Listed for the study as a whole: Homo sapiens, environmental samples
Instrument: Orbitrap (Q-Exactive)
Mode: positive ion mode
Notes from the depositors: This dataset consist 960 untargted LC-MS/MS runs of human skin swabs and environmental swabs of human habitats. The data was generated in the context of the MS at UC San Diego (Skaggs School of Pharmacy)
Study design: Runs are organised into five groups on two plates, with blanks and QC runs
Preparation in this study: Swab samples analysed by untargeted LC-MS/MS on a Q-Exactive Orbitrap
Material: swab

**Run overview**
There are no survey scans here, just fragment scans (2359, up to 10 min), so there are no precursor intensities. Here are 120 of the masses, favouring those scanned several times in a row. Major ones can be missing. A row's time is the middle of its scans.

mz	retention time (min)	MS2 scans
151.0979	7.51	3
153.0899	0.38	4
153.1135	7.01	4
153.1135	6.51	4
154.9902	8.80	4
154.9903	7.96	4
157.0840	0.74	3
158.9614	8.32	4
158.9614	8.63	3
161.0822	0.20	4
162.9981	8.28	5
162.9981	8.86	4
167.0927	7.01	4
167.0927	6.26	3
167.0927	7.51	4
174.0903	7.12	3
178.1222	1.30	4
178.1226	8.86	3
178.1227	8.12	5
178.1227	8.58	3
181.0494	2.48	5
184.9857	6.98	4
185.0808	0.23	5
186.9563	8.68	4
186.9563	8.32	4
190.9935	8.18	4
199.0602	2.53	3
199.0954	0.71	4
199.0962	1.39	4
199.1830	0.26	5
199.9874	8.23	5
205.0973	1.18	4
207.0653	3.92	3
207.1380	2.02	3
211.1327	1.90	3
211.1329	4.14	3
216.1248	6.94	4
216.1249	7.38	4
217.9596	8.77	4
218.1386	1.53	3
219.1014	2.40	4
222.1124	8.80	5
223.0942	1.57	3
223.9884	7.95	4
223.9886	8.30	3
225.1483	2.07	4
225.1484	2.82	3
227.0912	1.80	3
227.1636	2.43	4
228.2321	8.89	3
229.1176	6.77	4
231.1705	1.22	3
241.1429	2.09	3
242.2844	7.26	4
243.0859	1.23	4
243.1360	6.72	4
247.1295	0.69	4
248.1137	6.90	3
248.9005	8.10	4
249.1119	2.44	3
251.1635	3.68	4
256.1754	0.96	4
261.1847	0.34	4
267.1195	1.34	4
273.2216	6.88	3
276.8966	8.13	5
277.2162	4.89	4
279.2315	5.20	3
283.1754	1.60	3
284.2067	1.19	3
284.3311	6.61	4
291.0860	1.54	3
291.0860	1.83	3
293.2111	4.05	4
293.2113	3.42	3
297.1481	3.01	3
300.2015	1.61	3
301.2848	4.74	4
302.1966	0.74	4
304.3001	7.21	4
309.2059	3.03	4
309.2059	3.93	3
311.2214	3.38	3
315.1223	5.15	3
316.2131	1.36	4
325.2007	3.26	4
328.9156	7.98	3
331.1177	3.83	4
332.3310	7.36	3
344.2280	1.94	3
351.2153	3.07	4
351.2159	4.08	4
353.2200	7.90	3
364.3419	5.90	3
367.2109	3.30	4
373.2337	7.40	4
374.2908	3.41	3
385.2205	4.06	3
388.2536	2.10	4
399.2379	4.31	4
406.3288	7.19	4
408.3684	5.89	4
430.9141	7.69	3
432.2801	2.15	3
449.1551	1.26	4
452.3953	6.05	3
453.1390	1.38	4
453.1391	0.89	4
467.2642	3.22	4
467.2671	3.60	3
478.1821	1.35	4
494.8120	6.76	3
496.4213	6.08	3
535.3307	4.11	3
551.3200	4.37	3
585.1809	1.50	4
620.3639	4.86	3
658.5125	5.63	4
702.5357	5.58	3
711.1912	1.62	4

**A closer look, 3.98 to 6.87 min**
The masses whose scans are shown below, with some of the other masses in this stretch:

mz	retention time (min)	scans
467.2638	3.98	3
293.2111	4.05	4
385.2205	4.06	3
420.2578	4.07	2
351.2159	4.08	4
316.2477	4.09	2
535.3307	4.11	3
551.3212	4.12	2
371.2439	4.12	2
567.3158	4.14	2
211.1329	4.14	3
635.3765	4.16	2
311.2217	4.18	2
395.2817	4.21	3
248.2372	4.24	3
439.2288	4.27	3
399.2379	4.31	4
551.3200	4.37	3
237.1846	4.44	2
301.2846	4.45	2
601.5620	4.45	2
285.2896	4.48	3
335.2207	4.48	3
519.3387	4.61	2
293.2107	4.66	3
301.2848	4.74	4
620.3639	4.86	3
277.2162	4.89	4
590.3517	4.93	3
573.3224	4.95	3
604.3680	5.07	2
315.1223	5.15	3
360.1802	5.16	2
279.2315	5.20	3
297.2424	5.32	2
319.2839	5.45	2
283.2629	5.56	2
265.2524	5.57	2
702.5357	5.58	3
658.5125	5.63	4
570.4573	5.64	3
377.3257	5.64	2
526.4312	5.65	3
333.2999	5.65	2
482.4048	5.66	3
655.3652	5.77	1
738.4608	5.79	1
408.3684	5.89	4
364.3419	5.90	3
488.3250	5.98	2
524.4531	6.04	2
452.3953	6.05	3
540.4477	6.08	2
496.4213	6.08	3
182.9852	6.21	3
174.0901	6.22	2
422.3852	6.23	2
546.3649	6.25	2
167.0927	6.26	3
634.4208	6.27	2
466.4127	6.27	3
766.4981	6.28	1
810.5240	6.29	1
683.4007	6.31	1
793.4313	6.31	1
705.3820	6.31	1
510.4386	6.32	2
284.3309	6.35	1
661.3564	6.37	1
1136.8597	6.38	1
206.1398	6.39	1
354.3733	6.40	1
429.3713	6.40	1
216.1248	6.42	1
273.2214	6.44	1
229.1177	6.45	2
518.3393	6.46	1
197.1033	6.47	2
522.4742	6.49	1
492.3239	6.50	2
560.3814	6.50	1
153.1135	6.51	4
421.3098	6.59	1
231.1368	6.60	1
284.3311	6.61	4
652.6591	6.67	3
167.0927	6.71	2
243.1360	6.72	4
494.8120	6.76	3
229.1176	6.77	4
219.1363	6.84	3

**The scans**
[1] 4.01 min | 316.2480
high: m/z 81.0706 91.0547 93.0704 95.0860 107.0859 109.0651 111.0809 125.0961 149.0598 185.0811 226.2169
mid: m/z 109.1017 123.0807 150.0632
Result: Assigned product ions: 95.0860 C7H11+, 93.0704 C7H9+, 91.0547 C7H7+, 81.0706 C6H9+. Tentative composition C17H34NO4+.

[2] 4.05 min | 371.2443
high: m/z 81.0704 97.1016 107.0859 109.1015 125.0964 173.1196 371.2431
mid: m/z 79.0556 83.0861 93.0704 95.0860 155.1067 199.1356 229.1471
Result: Low-mass fragments fit 109.1015 C8H13+, 107.0859 C8H11+, 97.1016 C7H13+, 83.0861 C6H11+, 81.0704 C6H9+. Formula: undetermined. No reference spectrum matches. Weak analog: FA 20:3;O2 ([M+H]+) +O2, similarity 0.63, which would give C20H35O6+.

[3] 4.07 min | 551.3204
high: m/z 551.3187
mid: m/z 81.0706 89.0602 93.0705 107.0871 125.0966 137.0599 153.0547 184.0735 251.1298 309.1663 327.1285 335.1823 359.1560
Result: Low-mass fragments fit 153.0547 C8H9O3+, 93.0705 C7H9+, 89.0602 C4H9O2+, 81.0706 C6H9+. Often a marker: 89.0602 (polyethylene glycol unit); isomers are possible. Formula: undetermined. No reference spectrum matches.

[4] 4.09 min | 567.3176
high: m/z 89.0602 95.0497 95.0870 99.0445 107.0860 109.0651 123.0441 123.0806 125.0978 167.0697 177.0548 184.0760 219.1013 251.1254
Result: Low-mass fragments fit 109.0651 C7H9O+, 107.0860 C8H11+, 99.0445 C5H7O2+, 95.0497 C6H7O+, 89.0602 C4H9O2+. Often a marker: 89.0602 (polyethylene glycol unit); isomers are possible. Formula: undetermined. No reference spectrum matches.

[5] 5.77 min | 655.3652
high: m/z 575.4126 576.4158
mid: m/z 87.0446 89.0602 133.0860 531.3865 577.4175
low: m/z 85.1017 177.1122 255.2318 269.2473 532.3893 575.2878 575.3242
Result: Assigned product ions: 575.4126 C29H60NaO9+, 531.3865 C27H56NaO8+, 269.2473 C17H33O2+, 133.0860 C6H13O3+, 89.0602 C4H9O2+, 87.0446 C4H7O2+. Tentatively CCCCCCCCCCCCCOCCOCCOCCOCCOCCOCCOCCOCCOS(=O)(=O)O or a related isomer (C29H60O12S, [M+Na]+). Likely class: Organic sulfuric acids and derivatives.

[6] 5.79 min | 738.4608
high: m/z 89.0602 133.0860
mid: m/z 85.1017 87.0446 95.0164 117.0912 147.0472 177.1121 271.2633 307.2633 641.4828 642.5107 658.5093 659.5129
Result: Low-mass fragments fit 133.0860 C6H13O3+, 117.0912 C6H13O2+, 89.0602 C4H9O2+, 87.0446 C4H7O2+, 85.1017 C6H13+. Often a marker: 133.0860 (polyethylene glycol unit), 89.0602 (polyethylene glycol unit); isomers are possible. Formula: undetermined. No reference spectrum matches.

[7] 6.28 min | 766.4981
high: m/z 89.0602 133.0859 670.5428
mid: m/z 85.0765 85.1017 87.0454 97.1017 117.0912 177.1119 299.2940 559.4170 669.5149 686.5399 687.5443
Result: Neutral losses: SO3 to 686.5399. Low-mass fragments fit 117.0912 C6H13O2+, 97.1017 C7H13+, 89.0602 C4H9O2+, 85.1017 C6H13+, 85.0765 C4H9N2+. Often a marker: 89.0602 (polyethylene glycol unit); isomers are possible. Formula: undetermined. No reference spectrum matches.

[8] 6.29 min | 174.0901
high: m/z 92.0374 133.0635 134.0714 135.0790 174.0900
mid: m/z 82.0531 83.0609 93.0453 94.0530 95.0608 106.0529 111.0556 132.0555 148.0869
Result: Low-mass fragments fit 134.0714 C7H8N3+, 132.0555 C7H6N3+. Formula: undetermined. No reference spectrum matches.

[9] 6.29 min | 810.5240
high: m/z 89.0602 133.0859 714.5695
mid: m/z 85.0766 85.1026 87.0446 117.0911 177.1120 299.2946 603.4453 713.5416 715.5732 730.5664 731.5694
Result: Neutral losses: SO3 to 730.5664. Low-mass fragments fit 117.0911 C6H13O2+, 89.0602 C4H9O2+, 87.0446 C4H7O2+, 85.0766 C4H9N2+. Often a marker: 89.0602 (polyethylene glycol unit); isomers are possible. Formula: undetermined. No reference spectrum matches.

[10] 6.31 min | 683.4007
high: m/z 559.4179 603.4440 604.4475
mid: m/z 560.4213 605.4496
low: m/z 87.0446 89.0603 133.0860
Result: Neutral losses: SO3 to 603.4440. Fragments: 603.4440 C31H64NaO9+, 559.4179 C29H60NaO8+. Likely formula C31H64O12S ([M+Na]+, ion C31H64NaO12S+).
Structure candidates for C31H64O12S [M+Na]+, most likely first:
  CCCCCCCCCCCCCCCOCCOCCOCCOCCOCCOCCOCCOCCOS(=O)(=O)O (in silico): 0.21
  none of these: 0.79

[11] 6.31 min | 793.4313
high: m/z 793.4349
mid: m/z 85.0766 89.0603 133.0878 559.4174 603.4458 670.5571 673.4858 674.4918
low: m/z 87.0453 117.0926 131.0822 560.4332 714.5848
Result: Low-mass fragments fit 89.0603 C4H9O2+, 85.0766 C4H9N2+. Often a marker: 89.0603 (polyethylene glycol unit); isomers are possible. Formula: undetermined. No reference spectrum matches.

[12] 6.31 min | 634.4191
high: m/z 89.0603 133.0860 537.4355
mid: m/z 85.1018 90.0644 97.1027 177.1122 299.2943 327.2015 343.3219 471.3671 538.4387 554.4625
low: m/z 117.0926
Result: Neutral losses: SO3 to 554.4625. Likely formula C29H60O11S ([M+NH4]+, ion C29H64NO11S+).
Structure candidates for C29H60O11S [M+NH4]+, most likely first:
  CCCCCCCCCCCCCCCOCCOCCOCCOCCOCCOCCOCCOS(=O)(=O)O (in silico): 0.15
  none of these: 0.85

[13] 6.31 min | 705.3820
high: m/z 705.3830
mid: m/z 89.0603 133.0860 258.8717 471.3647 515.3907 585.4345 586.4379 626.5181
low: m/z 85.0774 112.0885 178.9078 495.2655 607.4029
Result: Elutes with scan 10, and the two masses fit one molecule, C31H64O12S, as [M+Na]+ there and [M+2Na-H]+ here. Going by this scan only: Low-mass fragments fit 133.0860 C6H13O3+, 89.0603 C4H9O2+. Often a marker: 133.0860 (polyethylene glycol unit), 89.0603 (polyethylene glycol unit); isomers are possible. Formula: undetermined. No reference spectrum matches.

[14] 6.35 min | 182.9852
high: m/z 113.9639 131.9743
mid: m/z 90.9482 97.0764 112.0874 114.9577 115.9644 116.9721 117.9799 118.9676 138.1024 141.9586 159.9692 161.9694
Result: Likely inorganic or metal-containing ion.

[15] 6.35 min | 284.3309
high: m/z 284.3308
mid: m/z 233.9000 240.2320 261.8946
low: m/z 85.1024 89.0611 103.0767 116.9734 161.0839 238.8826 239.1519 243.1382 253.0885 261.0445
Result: Composition C19H42N+; not identified further. This scan alone may not settle the call.

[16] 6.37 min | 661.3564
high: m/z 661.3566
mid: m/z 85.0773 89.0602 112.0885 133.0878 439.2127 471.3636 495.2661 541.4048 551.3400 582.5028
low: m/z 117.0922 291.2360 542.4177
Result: Low-mass fragments fit 89.0602 C4H9O2+. Often a marker: 89.0602 (polyethylene glycol unit); isomers are possible. Formula: undetermined. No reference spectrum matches.

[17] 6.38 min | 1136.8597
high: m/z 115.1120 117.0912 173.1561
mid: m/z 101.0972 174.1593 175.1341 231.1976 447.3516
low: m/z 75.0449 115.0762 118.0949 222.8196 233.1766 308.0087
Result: Low-mass fragments fit 117.0912 C6H13O2+, 115.1120 C7H15O+. Formula: undetermined. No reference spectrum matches.

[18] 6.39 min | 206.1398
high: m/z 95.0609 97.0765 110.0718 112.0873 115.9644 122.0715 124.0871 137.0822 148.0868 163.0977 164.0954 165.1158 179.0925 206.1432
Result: Low-mass fragments fit 148.0868 C8H10N3+, 124.0871 C6H10N3+, 97.0765 C5H9N2+, 95.0609 C5H7N2+. Formula: undetermined. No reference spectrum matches.

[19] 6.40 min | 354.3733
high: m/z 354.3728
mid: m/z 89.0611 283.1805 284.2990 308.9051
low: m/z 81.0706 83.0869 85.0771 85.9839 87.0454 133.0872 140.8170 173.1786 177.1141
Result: Composition C23H48NO+; not identified further.

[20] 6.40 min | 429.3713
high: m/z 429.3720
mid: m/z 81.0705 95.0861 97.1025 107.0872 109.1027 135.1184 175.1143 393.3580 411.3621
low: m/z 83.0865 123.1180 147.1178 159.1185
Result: Neutral losses: H2O to 411.3621. Tentative composition C29H49O2+. This scan alone may not settle the call.

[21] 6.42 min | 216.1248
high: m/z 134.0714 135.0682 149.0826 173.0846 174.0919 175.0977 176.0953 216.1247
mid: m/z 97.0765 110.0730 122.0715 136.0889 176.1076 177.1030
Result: Tentative composition C11H14N5+. The call may need more than this one scan. Some main peaks are unassigned, so the spectrum may be mixed.

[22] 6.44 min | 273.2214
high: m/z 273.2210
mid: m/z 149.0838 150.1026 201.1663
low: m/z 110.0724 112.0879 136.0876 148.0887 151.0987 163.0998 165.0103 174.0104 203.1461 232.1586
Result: Tentative composition C19H29O+. This scan alone may not settle the call.

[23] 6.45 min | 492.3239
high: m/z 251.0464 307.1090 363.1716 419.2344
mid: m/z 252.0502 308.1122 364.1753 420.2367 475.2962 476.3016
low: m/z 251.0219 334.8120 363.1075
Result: Neutral losses: NH3 to 475.2962. Peaks explained: 419.2344 C24H36O4P+, 363.1716 C20H28O4P+, 307.1090 C16H20O4P+, 251.0464 C12H12O4P+. [M+NH4]+ of C28H43O4P; best candidate, uncertain: bis(2,4-ditert-butylphenyl) hydrogen phosphate, CC(C)(C)c1ccc(OP(=O)(O)Oc2ccc(C(C)(C)C)cc2C(C)(C)C)c(C(C)(C)C)c1. Likely class: Organic phosphoric acids and derivatives.
Structure candidates for C28H43O4P [M+NH4]+, most likely first:
  bis(2,4-ditert-butylphenyl) hydrogen phosphate, CC(C)(C)c1ccc(OP(=O)(O)Oc2ccc(C(C)(C)C)cc2C(C)(C)C)c(C(C)(C)C)c1: 0.63
  bis(2,6-ditert-butylphenyl) hydrogen phosphate, CC(C)(C)c1cccc(C(C)(C)C)c1OP(=O)(O)Oc1c(C(C)(C)C)cccc1C(C)(C)C: 0.04
  bis(3,5-ditert-butylphenyl) hydrogen phosphate, CC(C)(C)c1cc(OP(=O)(O)Oc2cc(C(C)(C)C)cc(C(C)(C)C)c2)cc(C(C)(C)C)c1: 0.03
  none of these: 0.30

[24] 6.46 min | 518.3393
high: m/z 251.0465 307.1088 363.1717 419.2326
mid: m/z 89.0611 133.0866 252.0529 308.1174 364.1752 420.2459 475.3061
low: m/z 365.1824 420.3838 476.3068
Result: Peaks explained: 363.1717 C20H28O4P+, 307.1088 C16H20O4P+, 251.0465 C12H12O4P+. Tentative composition C30H49NO4P+.
Structure candidates for C30H45O4P [M+NH4]+, most likely first:
  C=COP(=O)(Oc1ccc(C(C)(C)C)cc1C(C)(C)C)Oc1ccc(C(C)(C)C)cc1C(C)(C)C (in silico): 0.18
  none of these: 0.82

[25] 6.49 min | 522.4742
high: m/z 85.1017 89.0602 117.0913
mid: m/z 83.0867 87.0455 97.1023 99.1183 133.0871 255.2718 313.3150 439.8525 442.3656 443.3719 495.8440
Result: Low-mass fragments fit 117.0913 C6H13O2+, 89.0602 C4H9O2+, 85.1017 C6H13+. Often a marker: 89.0602 (polyethylene glycol unit); isomers are possible. Formula: undetermined. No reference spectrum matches.

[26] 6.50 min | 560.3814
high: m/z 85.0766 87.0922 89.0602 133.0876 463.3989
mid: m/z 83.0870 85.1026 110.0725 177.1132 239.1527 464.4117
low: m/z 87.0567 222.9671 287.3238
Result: Low-mass fragments fit 89.0602 C4H9O2+, 87.0922 C4H11N2+, 85.0766 C4H9N2+. Often a marker: 89.0602 (polyethylene glycol unit); isomers are possible. Formula: undetermined. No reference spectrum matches.

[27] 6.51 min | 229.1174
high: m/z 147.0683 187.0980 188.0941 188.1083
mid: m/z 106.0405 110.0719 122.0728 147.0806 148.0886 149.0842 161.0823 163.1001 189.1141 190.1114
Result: Low-mass fragments fit 161.0823 C8H9N4+. Formula: undetermined. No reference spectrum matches.

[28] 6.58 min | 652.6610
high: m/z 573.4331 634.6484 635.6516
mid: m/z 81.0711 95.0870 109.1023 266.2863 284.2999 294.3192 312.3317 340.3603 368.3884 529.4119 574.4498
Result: Peaks explained: 634.6484 C42H84NO2+, 368.3884 C24H50NO+. Likely formula C42H85NO3 ([M+H]+, ion C42H86NO3+).

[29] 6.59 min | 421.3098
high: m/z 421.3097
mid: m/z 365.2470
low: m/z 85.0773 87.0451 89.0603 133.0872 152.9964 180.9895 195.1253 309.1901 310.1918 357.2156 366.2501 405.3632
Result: Neutral losses: C4H8 to 365.2470. Low-mass fragments fit 89.0603 C4H9O2+. Often a marker: 89.0603 (polyethylene glycol unit); isomers are possible. Formula: undetermined. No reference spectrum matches.

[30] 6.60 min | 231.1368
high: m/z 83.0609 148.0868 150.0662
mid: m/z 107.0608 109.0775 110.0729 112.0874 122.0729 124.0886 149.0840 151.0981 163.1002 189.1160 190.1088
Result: Low-mass fragments fit 148.0868 C8H10N3+, 83.0609 C4H7N2+. Formula: undetermined. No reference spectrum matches.

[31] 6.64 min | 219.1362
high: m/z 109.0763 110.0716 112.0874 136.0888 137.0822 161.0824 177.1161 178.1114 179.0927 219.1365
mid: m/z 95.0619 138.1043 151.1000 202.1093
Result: Neutral losses: NH3 to 202.1093. Tentative composition C10H15N6+. This scan alone may not settle the call.

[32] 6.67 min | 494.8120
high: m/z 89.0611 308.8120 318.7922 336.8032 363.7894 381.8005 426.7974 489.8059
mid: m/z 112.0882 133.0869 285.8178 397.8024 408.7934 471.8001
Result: Likely inorganic or metal-containing ion.

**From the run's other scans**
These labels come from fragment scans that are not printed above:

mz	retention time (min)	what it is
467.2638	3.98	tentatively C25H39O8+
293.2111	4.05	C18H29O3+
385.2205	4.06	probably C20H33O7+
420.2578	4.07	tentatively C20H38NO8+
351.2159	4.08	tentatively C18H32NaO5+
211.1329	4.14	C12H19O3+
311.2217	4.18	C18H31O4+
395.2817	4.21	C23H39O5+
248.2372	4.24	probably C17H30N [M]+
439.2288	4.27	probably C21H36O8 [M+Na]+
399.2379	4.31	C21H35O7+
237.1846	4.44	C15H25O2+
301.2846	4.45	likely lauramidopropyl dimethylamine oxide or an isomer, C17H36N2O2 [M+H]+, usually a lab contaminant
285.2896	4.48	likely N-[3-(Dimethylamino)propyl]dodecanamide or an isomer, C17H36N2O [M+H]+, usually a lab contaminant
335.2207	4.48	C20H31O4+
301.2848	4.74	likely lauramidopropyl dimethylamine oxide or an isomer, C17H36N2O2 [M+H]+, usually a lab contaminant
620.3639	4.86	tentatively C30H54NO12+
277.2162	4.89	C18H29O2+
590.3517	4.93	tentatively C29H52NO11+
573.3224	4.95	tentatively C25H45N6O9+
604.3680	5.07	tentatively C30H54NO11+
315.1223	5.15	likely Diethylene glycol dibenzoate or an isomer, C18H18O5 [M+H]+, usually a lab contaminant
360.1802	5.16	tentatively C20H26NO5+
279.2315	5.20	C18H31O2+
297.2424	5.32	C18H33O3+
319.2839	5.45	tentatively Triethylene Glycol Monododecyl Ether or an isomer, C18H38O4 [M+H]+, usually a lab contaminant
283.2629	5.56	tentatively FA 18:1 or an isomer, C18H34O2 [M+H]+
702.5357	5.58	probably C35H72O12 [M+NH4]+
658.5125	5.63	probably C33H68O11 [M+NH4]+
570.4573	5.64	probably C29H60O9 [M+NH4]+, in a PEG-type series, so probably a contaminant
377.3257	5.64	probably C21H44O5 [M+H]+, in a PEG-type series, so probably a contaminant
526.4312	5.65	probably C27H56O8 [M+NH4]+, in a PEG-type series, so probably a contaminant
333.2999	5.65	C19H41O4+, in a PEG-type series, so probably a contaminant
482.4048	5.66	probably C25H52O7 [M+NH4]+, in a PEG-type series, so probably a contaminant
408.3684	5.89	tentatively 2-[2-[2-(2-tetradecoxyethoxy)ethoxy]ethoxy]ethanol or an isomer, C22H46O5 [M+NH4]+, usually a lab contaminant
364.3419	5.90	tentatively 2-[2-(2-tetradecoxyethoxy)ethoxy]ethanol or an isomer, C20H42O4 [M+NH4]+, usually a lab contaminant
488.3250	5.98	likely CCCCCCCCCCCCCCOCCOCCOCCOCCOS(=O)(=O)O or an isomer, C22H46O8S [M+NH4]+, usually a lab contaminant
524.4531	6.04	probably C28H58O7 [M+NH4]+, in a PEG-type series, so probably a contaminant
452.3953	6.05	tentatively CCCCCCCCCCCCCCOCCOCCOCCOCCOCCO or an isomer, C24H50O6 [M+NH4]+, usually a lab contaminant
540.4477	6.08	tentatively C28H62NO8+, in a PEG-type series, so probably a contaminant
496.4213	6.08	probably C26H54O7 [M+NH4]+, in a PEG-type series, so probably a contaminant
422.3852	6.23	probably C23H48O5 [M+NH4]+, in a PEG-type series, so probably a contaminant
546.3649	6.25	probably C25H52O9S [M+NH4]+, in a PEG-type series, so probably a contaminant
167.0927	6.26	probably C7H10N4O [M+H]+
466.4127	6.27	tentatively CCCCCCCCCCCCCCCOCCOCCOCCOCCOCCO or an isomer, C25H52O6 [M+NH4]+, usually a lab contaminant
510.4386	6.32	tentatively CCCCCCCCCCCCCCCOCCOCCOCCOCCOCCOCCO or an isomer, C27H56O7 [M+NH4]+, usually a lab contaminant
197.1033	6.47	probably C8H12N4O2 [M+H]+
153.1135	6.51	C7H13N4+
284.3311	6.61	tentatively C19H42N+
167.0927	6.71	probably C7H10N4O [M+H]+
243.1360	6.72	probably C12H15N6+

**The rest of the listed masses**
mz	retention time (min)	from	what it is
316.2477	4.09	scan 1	tentatively C17H34NO4+
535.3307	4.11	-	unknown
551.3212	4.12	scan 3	unknown
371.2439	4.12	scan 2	unknown
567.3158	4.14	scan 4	unknown
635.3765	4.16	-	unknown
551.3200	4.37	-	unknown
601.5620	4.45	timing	probably [2M+H]+ of the molecule that gives 301.2846 (likely lauramidopropyl dimethylamine oxide or an isomer), usually a lab contaminant
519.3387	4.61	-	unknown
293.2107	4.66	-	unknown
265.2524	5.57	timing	probably [M+H-H2O]+ of the molecule that gives 283.2629 (tentatively FA 18:1 or an isomer)
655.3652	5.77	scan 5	tentatively CCCCCCCCCCCCCOCCOCCOCCOCCOCCOCCOCCOCCOS(=O)(=O)O or an isomer, C29H60O12S [M+Na]+, usually a lab contaminant
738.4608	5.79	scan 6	unknown
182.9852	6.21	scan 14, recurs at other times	probably an inorganic or metal-containing ion (perhaps background, or a peak's tail)
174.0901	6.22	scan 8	unknown
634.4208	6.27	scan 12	probably C29H60O11S [M+NH4]+, in a PEG-type series, so probably a contaminant
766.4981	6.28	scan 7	unknown
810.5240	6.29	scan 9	unknown
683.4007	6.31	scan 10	probably C31H64O12S [M+Na]+
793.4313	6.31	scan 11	unknown
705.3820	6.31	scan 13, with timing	probably [M+2Na-H]+ of the molecule that gives 683.4007 (C31H64O12S)
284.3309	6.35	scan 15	probably C19H42N+
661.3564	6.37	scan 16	unknown
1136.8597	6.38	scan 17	unknown
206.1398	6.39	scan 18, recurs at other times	unknown (perhaps background, or a peak's tail)
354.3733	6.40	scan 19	probably C23H48NO+
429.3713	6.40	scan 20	tentatively C29H49O2+
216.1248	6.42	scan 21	tentatively C11H14N5+ (the spectrum may be mixed)
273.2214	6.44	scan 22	tentatively C19H29O+
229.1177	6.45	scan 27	unknown
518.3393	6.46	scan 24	tentatively C30H49NO4P+
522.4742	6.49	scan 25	unknown
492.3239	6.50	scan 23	tentatively bis(2,4-ditert-butylphenyl) hydrogen phosphate, C28H43O4P [M+NH4]+, usually a lab contaminant
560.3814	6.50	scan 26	unknown
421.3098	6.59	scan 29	unknown
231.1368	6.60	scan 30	unknown
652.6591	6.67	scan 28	probably C42H85NO3 [M+H]+
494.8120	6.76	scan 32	probably an inorganic or metal-containing ion
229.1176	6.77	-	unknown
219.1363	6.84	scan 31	tentatively C10H15N6+

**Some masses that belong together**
- At 4.45 min, 2 masses probably come from one molecule, likely lauramidopropyl dimethylamine oxide or an isomer (C17H36N2O2), usually a lab contaminant: 301.2846 [M+H]+ and 601.5620 [2M+H]+.
- At 5.56 min, 2 masses probably come from one molecule, tentatively FA 18:1 or an isomer (C18H34O2): 283.2629 [M+H]+ and 265.2524 [M+H-H2O]+.
- At 6.31 min, 2 masses probably come from one molecule, C31H64O12S: 683.4007 [M+Na]+ and 705.3820 [M+2Na-H]+.